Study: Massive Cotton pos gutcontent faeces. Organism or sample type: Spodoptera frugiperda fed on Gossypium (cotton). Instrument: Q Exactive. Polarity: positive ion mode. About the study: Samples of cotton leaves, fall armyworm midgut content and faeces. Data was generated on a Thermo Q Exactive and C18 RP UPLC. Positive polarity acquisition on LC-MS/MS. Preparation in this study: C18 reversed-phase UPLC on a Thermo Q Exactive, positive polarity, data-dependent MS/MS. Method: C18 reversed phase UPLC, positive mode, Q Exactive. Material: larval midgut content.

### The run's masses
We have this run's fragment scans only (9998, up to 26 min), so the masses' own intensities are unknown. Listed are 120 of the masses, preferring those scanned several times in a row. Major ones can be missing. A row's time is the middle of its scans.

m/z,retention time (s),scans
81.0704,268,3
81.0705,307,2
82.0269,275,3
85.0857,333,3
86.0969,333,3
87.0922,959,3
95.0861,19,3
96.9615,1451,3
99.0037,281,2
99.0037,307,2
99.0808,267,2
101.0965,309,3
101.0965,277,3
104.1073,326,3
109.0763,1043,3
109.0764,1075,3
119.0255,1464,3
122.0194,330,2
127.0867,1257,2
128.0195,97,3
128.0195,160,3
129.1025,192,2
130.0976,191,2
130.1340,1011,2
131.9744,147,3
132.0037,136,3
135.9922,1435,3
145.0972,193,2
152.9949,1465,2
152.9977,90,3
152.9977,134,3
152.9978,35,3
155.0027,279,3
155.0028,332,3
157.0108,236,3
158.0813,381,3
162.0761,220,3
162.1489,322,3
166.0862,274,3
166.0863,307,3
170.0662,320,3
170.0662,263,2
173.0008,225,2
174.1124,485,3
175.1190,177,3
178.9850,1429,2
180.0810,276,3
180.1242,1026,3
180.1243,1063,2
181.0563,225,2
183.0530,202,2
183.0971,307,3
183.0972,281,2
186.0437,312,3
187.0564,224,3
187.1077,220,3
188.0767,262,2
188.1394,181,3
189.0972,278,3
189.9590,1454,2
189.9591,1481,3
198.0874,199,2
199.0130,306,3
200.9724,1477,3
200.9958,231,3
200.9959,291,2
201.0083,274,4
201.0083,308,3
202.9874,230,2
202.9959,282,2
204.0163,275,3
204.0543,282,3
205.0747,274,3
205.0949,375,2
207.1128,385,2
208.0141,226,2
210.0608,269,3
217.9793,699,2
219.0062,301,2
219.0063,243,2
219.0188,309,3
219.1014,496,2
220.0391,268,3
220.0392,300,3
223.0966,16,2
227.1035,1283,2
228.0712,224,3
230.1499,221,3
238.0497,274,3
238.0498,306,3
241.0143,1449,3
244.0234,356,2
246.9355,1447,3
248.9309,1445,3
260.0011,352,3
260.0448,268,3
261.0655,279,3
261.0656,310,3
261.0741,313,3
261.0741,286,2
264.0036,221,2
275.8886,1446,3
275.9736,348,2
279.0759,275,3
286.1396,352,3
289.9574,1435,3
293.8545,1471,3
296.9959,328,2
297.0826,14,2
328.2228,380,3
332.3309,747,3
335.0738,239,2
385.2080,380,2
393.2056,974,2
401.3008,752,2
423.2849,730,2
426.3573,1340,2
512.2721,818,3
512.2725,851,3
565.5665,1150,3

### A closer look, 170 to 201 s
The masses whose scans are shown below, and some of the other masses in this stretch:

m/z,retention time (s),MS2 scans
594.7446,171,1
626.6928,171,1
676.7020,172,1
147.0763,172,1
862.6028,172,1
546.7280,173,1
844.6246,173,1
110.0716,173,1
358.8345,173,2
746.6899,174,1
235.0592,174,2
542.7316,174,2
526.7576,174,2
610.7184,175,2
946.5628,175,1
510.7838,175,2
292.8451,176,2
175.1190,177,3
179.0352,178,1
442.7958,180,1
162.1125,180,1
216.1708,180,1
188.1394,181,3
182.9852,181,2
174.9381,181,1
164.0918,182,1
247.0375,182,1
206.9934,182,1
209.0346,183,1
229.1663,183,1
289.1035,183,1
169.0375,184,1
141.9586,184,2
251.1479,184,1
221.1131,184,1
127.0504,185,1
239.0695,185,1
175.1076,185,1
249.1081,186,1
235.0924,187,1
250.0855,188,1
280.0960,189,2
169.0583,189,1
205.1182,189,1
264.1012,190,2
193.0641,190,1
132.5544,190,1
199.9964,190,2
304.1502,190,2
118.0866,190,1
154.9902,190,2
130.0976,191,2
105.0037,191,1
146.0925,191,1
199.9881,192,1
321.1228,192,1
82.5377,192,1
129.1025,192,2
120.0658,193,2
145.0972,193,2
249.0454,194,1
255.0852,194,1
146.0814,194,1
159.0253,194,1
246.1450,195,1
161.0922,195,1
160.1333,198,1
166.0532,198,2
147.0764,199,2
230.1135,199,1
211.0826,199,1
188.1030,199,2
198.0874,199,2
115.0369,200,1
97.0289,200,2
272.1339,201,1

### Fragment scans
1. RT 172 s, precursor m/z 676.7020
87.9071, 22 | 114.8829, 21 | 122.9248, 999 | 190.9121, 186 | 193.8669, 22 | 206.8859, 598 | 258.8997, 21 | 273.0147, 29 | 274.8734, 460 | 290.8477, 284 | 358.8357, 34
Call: Reads as inorganic or metal-containing ion.

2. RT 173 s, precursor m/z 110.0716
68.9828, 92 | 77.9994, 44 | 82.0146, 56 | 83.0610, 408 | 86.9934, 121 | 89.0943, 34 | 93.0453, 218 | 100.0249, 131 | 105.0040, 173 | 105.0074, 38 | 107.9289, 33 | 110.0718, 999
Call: Likely formula C5H7N3 ([M+H]+, ion C5H8N3+). A better scan would help confirm this.
Fragment ions: 83.0610 = C4H7N2+ | 93.0453 = C5H5N2+ | 110.0718 = C5H8N3+ (precursor)

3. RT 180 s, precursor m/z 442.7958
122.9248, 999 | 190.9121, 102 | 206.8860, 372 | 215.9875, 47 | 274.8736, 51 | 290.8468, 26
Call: Reads as inorganic or metal-containing ion.

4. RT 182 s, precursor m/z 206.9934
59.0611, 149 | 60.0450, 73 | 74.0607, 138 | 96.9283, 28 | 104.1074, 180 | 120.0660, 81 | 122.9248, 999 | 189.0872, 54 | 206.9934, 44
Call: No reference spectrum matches. Formula: undetermined.

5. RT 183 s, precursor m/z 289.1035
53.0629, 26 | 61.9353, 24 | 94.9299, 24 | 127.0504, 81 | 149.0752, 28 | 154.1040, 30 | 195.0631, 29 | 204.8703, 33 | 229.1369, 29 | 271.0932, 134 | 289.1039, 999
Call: Ion formula C10H19KN4NaO2+; adduct and structure open. This ion alone may not settle the call.
Fragment ions: 127.0504 = C5H7N2O2+ | 195.0631 = C4H13KN4NaO+ | 271.0932 = C10H17KN4NaO+ | 289.1039 = C10H19KN4NaO2+ (precursor)

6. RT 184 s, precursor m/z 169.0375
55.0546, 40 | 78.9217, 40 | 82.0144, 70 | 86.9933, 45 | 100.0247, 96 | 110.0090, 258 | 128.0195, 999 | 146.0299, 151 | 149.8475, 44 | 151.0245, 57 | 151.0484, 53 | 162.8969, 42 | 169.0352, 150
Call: Ion formula C5H10KN2O2+; adduct and structure open. This ion alone may not settle the call. Some main peaks are unassigned, so the spectrum may be mixed.

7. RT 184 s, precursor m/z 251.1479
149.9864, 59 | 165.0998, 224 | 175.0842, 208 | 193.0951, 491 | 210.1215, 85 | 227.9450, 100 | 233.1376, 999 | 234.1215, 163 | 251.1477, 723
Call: Likely formula C10H20N4O2 ([M+Na]+, ion C10H20N4NaO2+). Likely class: Carboxylic acids and derivatives.
Fragment ions: 165.0998 = C7H14N2NaO+ | 175.0842 = C8H12N2NaO+ | 193.0951 = C8H14N2NaO2+ | 210.1215 = C8H17N3NaO2+ | 233.1376 = C10H18N4NaO+ | 234.1215 = C10H17N3NaO2+ | 251.1477 = C10H20N4NaO2+ (precursor)

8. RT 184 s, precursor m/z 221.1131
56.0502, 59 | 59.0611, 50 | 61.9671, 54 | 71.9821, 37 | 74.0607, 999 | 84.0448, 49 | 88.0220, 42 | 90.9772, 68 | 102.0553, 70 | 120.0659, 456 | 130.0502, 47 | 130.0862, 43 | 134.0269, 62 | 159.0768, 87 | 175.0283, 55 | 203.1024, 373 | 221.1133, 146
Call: Likely formula C8H16N2O5 ([M+H]+, ion C8H17N2O5+). Likely class: Carboxylic acids and derivatives.
Chance of each structure for C8H16N2O5 [M+H]+: threonyl-threonine, CC(O)C(N)C(=O)NC(C(=O)O)C(C)O: 0.60 | CC(O)C(N)C(=O)OC(C)C(N)C(=O)O: 0.03 | other: 0.37
Fragment ions: 56.0502 = C3H6N+ | 59.0611 = C2H7N2+ | 74.0607 = C3H8NO+ | 84.0448 = C4H6NO+ | 102.0553 = C4H8NO2+ | 120.0659 = C4H10NO3+ | 130.0502 = C5H8NO3+ | 130.0862 = C6H12NO2+ | 159.0768 = C6H11N2O3+ | 203.1024 = C8H15N2O4+ | 221.1133 = C8H17N2O5+ (precursor)

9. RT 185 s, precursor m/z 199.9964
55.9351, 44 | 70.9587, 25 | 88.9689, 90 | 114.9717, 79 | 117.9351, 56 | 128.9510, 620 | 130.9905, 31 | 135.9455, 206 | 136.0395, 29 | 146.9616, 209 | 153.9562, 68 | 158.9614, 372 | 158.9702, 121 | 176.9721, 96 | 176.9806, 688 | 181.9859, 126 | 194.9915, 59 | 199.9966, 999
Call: Reads as inorganic or metal-containing ion.

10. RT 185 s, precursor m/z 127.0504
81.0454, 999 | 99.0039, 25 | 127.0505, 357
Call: Ion formula C5H7N2O2+; adduct and structure open.
Fragment ions: 81.0454 = C4H5N2+ | 127.0505 = C5H7N2O2+ (precursor)

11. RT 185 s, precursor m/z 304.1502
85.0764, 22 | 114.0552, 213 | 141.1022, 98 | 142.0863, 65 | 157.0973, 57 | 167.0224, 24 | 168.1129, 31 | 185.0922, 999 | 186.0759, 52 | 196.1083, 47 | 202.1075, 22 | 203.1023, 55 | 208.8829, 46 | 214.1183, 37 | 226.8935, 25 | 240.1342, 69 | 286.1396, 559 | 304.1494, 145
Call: Likely Nicotianamine, NC(CCNC(CCN1CCC1C(=O)O)C(=O)O)C(=O)O (C12H21N3O6, [M+H]+). Likely class: Carboxylic acids and derivatives.
Chance of each structure for C12H21N3O6 [M+H]+: Nicotianamine, NC(CCNC(CCN1CCC1C(=O)O)C(=O)O)C(=O)O: 0.75 | other: 0.25
Fragment ions: 114.0552 = C5H8NO2+ from *CN1CCC1C(=O)O | 141.1022 = C7H13N2O+ | 142.0863 = C7H12NO2+ | 157.0973 = C7H13N2O2+ | 185.0922 = C8H13N2O3+ | 186.0759 = C8H12NO4+ from *C(CCN1CCC1C(=O)O)C(=O)O | 196.1083 = C9H14N3O2+ | 203.1023 = C8H15N2O4+ | 240.1342 = C11H18N3O3+ | 286.1396 = C12H20N3O5+ | 304.1494 = C12H22N3O6+ (precursor)

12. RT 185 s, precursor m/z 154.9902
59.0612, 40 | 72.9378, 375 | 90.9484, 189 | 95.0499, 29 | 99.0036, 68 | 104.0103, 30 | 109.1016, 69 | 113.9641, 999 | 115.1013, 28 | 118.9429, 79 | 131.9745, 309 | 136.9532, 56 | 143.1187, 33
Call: Reads as inorganic or metal-containing ion.

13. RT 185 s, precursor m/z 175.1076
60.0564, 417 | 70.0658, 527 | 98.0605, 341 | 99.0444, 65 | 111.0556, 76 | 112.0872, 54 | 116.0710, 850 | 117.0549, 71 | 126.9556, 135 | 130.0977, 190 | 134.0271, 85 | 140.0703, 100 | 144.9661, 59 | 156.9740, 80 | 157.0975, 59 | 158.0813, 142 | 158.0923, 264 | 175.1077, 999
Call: Likely formula C7H14N2O3 ([M+H]+, ion C7H15N2O3+).
Fragment ions: 70.0658 = C4H8N+ | 98.0605 = C5H8NO+ | 99.0444 = C5H7O2+ | 111.0556 = C5H7N2O+ | 116.0710 = C5H10NO2+ | 117.0549 = C5H9O3+ | 140.0703 = C7H10NO2+ | 157.0975 = C7H13N2O2+ | 158.0813 = C7H12NO3+ | 175.1077 = C7H15N2O3+ (precursor)

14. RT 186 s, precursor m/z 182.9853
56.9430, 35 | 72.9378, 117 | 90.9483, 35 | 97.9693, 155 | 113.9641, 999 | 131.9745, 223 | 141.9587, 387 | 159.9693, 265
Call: Reads as inorganic or metal-containing ion.

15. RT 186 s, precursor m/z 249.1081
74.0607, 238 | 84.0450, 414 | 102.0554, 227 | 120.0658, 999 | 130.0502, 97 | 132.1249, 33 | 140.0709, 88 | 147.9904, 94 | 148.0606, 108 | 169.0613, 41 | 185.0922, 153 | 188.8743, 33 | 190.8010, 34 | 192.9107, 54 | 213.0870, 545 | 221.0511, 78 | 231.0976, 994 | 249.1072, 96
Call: C9H16N2O6, seen as [M+H]+. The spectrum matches Glu-Thr, CC(O)C(NC(=O)C(N)CCC(=O)O)C(=O)O (MSI level 2).
Fragment ions: 74.0607 = C3H8NO+ | 84.0450 = C4H6NO+ | 102.0554 = C4H8NO2+ from *C(N)CCC(=O)O | 120.0658 = C4H10NO3+ from *NC(C(=O)O)C(C)O | 130.0502 = C5H8NO3+ from *C(=O)C(N)CCC(=O)O | 140.0709 = C7H10NO2+ | 169.0613 = C7H9N2O3+ | 185.0922 = C8H13N2O3+ | 213.0870 = C9H13N2O4+ | 231.0976 = C9H15N2O5+ | 249.1072 = C9H17N2O6+ (precursor)

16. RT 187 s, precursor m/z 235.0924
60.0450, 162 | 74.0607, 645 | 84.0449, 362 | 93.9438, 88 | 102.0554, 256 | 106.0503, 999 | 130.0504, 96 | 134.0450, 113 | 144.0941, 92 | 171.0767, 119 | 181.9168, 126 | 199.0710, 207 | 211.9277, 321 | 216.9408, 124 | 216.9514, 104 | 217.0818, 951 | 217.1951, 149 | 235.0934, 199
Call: Likely formula C8H14N2O6 ([M+H]+, ion C8H15N2O6+). Likely class: Carboxylic acids and derivatives.
Chance of each structure for C8H14N2O6 [M+H]+: H-glu-ser-oh, NC(CCC(=O)O)C(=O)NC(CO)C(=O)O: 0.28 | NC(CCC(=O)NC(CO)C(=O)O)C(=O)O: 0.06 | other: 0.66
Fragment ions: 60.0450 = C2H6NO+ | 74.0607 = C3H8NO+ | 84.0449 = C4H6NO+ | 102.0554 = C4H8NO2+ | 106.0503 = C3H8NO3+ | 130.0504 = C5H8NO3+ | 134.0450 = C4H8NO4+ | 171.0767 = C7H11N2O3+ | 199.0710 = C8H11N2O4+ | 217.0818 = C8H13N2O5+ | 235.0934 = C8H15N2O6+ (precursor)

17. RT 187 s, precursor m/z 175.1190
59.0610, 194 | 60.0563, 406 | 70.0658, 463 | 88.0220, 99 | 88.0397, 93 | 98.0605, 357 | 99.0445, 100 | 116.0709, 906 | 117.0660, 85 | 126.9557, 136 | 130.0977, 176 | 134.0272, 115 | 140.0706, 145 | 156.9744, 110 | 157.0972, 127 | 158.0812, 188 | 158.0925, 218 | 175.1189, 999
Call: Ion formula C6H15N4O2+; adduct and structure open.
Fragment ions: 59.0610 = C2H7N2+ | 70.0658 = C4H8N+ | 88.0397 = C3H6NO2+ | 98.0605 = C5H8NO+ | 116.0709 = C5H10NO2+ | 117.0660 = C4H9N2O2+ | 130.0977 = C5H12N3O+ | 158.0925 = C6H12N3O2+ | 175.1189 = C6H15N4O2+ (precursor)

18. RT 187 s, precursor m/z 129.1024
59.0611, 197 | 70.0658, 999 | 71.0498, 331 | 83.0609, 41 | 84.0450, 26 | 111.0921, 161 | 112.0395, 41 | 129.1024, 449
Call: Likely formula C6H12N2O ([M+H]+, ion C6H13N2O+).
Fragment ions: 59.0611 = C2H7N2+ | 70.0658 = C4H8N+ | 71.0498 = C4H7O+ | 83.0609 = C4H7N2+ | 111.0921 = C6H11N2+ | 129.1024 = C6H13N2O+ (precursor)

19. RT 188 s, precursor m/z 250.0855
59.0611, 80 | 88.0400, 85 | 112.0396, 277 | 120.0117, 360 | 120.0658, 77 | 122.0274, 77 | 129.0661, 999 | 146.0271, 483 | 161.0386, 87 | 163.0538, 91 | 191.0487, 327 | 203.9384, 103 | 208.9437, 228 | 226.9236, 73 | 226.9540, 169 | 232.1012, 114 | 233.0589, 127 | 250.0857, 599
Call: Likely formula C8H15N3O4S ([M+H]+, ion C8H16N3O4S+). Likely class: Carboxylic acids and derivatives.
Chance of each structure for C8H15N3O4S [M+H]+: CC(N)=NC(CSCC(N)C(=O)O)C(=O)O (in silico): 0.19 | other: 0.81
Fragment ions: 59.0611 = C2H7N2+ | 88.0400 = C3H6NO2+ | 112.0396 = C5H6NO2+ | 120.0117 = C3H6NO2S+ | 120.0658 = C4H10NO3+ | 122.0274 = C3H8NO2S+ | 129.0661 = C5H9N2O2+ | 146.0271 = C5H8NO2S+ | 161.0386 = C5H9N2O2S+ | 163.0538 = C5H11N2O2S+ | 191.0487 = C6H11N2O3S+ | 233.0589 = C8H13N2O4S+ | 250.0857 = C8H16N3O4S+ (precursor)

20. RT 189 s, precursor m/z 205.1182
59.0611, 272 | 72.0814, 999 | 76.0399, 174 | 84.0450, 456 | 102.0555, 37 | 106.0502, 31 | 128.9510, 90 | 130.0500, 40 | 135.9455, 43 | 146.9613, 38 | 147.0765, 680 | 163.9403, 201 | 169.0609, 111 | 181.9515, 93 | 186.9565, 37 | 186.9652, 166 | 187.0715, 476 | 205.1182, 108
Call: Likely formula C8H16N2O4 ([M+H]+, ion C8H17N2O4+). Likely class: Carboxylic acids and derivatives.
Fragment ions: 59.0611 = C2H7N2+ | 72.0814 = C4H10N+ | 76.0399 = C2H6NO2+ | 84.0450 = C4H6NO+ | 130.0500 = C5H8NO3+ | 147.0765 = C5H11N2O3+ | 205.1182 = C8H17N2O4+ (precursor)

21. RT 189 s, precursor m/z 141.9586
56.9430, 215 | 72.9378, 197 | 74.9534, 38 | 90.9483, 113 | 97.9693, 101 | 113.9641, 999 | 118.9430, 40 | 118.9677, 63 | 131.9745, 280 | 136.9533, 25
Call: Reads as inorganic or metal-containing ion.

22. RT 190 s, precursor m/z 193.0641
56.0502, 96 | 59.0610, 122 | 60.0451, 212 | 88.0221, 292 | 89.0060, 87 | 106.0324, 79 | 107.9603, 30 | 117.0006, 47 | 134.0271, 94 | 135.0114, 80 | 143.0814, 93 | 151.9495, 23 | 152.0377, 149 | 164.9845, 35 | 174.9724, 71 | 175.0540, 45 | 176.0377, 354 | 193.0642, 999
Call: Ion formula C6H13N2O3S+; adduct and structure open. Likely class: Carboxylic acids and derivatives.
Fragment ions: 56.0502 = C3H6N+ | 59.0610 = C2H7N2+ | 60.0451 = C2H6NO+ | 88.0221 = C3H6NS+ | 89.0060 = C3H5OS+ | 106.0324 = C3H8NOS+ | 117.0006 = C4H5O2S+ | 134.0271 = C4H8NO2S+ | 135.0114 = C4H7O3S+ | 143.0814 = C6H11N2O2+ | 152.0377 = C4H10NO3S+ | 175.0540 = C6H11N2O2S+ | 176.0377 = C6H10NO3S+ | 193.0642 = C6H13N2O3S+ (precursor)

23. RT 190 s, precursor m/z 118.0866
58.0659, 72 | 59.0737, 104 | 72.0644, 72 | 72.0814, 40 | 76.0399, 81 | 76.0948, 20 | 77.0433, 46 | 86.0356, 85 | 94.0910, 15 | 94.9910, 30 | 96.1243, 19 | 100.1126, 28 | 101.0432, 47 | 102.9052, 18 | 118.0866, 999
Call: Ion formula C5H12NO2+; adduct and structure open. Likely class: Carboxylic acids and derivatives.
Fragment ions: 58.0659 = C3H8N+ | 72.0814 = C4H10N+ | 76.0399 = C2H6NO2+ | 118.0866 = C5H12NO2+ (precursor)

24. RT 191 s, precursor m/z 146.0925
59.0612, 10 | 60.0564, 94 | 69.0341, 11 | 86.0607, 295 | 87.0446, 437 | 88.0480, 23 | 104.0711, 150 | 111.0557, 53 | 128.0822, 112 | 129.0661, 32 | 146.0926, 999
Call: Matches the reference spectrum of 4-guanidinobutanoic acid. Formula C5H11N3O2, ion [M+H]+, structure N=C(N)NCCCC(=O)O. Regioisomers cannot be ruled out by MS2.
Fragment ions: 69.0341 = C4H5O+ | 86.0607 = C4H8NO+ | 87.0446 = C4H7O2+ from *CCCC(=O)O | 104.0711 = C4H10NO2+ | 111.0557 = C5H7N2O+ | 128.0822 = C5H10N3O+ | 129.0661 = C5H9N2O2+ | 146.0926 = C5H12N3O2+ (precursor)

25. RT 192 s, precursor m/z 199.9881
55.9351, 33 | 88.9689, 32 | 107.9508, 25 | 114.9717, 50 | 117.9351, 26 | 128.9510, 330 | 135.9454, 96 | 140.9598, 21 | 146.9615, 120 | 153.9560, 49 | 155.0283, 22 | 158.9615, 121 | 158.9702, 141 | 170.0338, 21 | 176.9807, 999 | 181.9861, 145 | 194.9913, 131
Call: Reads as inorganic or metal-containing ion.

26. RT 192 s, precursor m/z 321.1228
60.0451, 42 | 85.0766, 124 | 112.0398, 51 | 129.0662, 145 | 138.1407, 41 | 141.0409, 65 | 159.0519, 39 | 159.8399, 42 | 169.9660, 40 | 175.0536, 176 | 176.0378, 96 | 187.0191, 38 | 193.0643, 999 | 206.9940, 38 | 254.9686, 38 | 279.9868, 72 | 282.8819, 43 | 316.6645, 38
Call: Ion formula C11H21N4O5S+; adduct and structure open. This ion alone may not settle the call.
Fragment ions: 60.0451 = C2H6NO+ | 85.0766 = C4H9N2+ | 112.0398 = C5H6NO2+ | 129.0662 = C5H9N2O2+ | 141.0409 = C4H5N4O2+ | 175.0536 = C6H11N2O2S+ | 176.0378 = C6H10NO3S+ | 193.0643 = C6H13N2O3S+

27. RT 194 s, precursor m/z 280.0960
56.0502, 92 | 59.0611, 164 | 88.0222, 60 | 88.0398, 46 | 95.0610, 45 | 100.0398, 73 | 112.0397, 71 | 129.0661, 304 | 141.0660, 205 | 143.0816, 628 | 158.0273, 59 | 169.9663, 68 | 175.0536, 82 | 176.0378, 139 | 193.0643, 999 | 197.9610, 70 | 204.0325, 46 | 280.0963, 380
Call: Likely formula C9H17N3O5S ([M+H]+, ion C9H18N3O5S+). Likely class: Carboxylic acids and derivatives.
Fragment ions: 56.0502 = C3H6N+ | 59.0611 = C2H7N2+ | 88.0222 = C3H6NS+ | 88.0398 = C3H6NO2+ | 95.0610 = C5H7N2+ | 100.0398 = C4H6NO2+ | 112.0397 = C5H6NO2+ | 129.0661 = C5H9N2O2+ | 141.0660 = C6H9N2O2+ | 143.0816 = C6H11N2O2+ | 158.0273 = C6H8NO2S+ | 175.0536 = C6H11N2O2S+ | 176.0378 = C6H10NO3S+ | 193.0643 = C6H13N2O3S+ | 204.0325 = C7H10NO4S+ | 280.0963 = C9H18N3O5S+ (precursor)

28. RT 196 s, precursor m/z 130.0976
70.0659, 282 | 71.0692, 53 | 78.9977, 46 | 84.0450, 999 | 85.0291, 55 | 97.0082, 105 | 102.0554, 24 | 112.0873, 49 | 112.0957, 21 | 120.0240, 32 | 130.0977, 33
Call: Ion formula C5H12N3O+; adduct and structure open.
Fragment ions: 70.0659 = C4H8N+ | 84.0450 = C4H6NO+ | 112.0873 = C5H10N3+ | 130.0977 = C5H12N3O+ (precursor)

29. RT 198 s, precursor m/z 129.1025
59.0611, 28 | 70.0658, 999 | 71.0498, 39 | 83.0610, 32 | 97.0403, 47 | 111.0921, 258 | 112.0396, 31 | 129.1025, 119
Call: Likely formula C6H12N2O ([M+H]+, ion C6H13N2O+).
Fragment ions: 70.0658 = C4H8N+ | 111.0921 = C6H11N2+ | 129.1025 = C6H13N2O+ (precursor)

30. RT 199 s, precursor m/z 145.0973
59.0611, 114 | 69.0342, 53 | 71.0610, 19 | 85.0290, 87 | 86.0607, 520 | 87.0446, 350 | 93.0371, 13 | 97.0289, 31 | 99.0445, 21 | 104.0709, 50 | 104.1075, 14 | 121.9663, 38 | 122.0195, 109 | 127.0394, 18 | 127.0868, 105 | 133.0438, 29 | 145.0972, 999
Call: Likely formula C6H12N2O2 ([M+H]+, ion C6H13N2O2+). Likely class: Carboxylic acids and derivatives.
Chance of each structure for C6H12N2O2 [M+H]+: CC(N)=NCCCC(=O)O (in silico): 0.12 | other: 0.88
Fragment ions: 59.0611 = C2H7N2+ | 69.0342 = C4H5O+ | 85.0290 = C4H5O2+ | 86.0607 = C4H8NO+ | 87.0446 = C4H7O2+ | 99.0445 = C5H7O2+ | 104.0709 = C4H10NO2+ | 127.0868 = C6H11N2O+ | 145.0972 = C6H13N2O2+ (precursor)

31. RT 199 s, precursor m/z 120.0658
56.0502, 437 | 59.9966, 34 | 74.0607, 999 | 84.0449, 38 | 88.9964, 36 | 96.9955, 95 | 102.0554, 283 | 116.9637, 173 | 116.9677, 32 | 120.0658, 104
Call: Likely formula C4H9NO3 ([M+H]+, ion C4H10NO3+). Likely class: Carboxylic acids and derivatives.
Chance of each structure for C4H9NO3 [M+H]+: threonine, CC(O)C(N)C(=O)O: 0.14 | other: 0.86
Fragment ions: 56.0502 = C3H6N+ | 74.0607 = C3H8NO+ | 102.0554 = C4H8NO2+ | 120.0658 = C4H10NO3+ (precursor)

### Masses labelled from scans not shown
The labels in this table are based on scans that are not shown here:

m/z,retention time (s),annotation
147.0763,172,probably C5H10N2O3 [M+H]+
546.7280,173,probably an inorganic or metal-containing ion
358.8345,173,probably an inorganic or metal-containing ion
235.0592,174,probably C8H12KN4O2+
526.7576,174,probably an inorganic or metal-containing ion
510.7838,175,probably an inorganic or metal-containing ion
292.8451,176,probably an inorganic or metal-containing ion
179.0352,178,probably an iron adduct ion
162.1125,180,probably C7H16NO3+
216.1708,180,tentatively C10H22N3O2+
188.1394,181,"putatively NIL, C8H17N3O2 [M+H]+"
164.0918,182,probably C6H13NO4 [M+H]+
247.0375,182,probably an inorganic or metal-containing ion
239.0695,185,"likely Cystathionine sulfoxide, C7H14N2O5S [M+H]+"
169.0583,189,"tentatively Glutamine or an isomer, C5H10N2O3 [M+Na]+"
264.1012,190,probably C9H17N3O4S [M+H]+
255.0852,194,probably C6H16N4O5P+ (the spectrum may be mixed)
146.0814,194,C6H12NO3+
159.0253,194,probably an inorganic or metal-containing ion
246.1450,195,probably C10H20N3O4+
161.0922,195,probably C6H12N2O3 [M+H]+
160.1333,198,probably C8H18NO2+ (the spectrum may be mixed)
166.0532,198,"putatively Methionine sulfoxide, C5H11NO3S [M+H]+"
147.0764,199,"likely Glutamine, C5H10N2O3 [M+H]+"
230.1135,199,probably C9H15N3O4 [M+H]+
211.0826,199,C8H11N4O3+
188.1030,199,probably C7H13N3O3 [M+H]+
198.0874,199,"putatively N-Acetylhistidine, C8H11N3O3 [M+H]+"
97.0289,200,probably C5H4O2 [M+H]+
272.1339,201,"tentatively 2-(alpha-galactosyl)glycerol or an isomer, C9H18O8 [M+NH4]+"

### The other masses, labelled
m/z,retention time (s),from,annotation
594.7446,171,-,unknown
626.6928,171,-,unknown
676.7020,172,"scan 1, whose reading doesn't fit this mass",unknown
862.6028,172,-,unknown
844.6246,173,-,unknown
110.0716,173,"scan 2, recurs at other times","probably C5H7N3 [M+H]+ (perhaps background, or a peak's tail)"
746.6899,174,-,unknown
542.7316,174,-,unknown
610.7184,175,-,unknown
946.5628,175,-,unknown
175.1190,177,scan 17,C6H15N4O2+
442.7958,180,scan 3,probably an inorganic or metal-containing ion
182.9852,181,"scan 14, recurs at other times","probably an inorganic or metal-containing ion (perhaps background, or a peak's tail)"
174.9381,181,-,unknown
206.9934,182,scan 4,unknown
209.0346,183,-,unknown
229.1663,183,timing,probably [M+H]+ of the molecule that gives 251.1479 (C10H20N4O2)
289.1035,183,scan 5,probably C10H19KN4NaO2+
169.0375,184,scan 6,probably C5H10KN2O2+ (the spectrum may be mixed)
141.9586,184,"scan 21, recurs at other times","probably an inorganic or metal-containing ion (perhaps background, or a peak's tail)"
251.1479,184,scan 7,probably C10H20N4O2 [M+Na]+
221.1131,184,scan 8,probably C8H16N2O5 [M+H]+
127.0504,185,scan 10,C5H7N2O2+
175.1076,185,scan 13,probably C7H14N2O3 [M+H]+
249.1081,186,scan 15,"putatively Glu-Thr, C9H16N2O6 [M+H]+"
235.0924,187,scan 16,probably C8H14N2O6 [M+H]+
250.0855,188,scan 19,probably C8H15N3O4S [M+H]+
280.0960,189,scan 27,probably C9H17N3O5S [M+H]+
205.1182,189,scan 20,probably C8H16N2O4 [M+H]+
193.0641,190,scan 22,C6H13N2O3S+
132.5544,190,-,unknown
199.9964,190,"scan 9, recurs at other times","probably an inorganic or metal-containing ion (perhaps background, or a peak's tail)"
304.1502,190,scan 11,"likely Nicotianamine, C12H21N3O6 [M+H]+"
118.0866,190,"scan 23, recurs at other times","C5H12NO2+ (perhaps background, or a peak's tail)"
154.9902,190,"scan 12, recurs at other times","probably an inorganic or metal-containing ion (perhaps background, or a peak's tail)"
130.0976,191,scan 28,C5H12N3O+
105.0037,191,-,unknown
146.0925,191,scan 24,"putatively 4-guanidinobutanoic acid, C5H11N3O2 [M+H]+"
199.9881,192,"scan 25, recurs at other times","probably an inorganic or metal-containing ion (perhaps background, or a peak's tail)"
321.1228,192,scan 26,probably C11H21N4O5S+
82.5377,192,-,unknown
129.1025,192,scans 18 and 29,probably C6H12N2O [M+H]+
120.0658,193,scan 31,probably C4H9NO3 [M+H]+
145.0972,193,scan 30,probably C6H12N2O2 [M+H]+
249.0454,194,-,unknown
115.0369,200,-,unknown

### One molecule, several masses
- At 184 s, 2 masses probably come from one molecule, C10H20N4O2: 251.1479 [M+Na]+ and 229.1663 [M+H]+.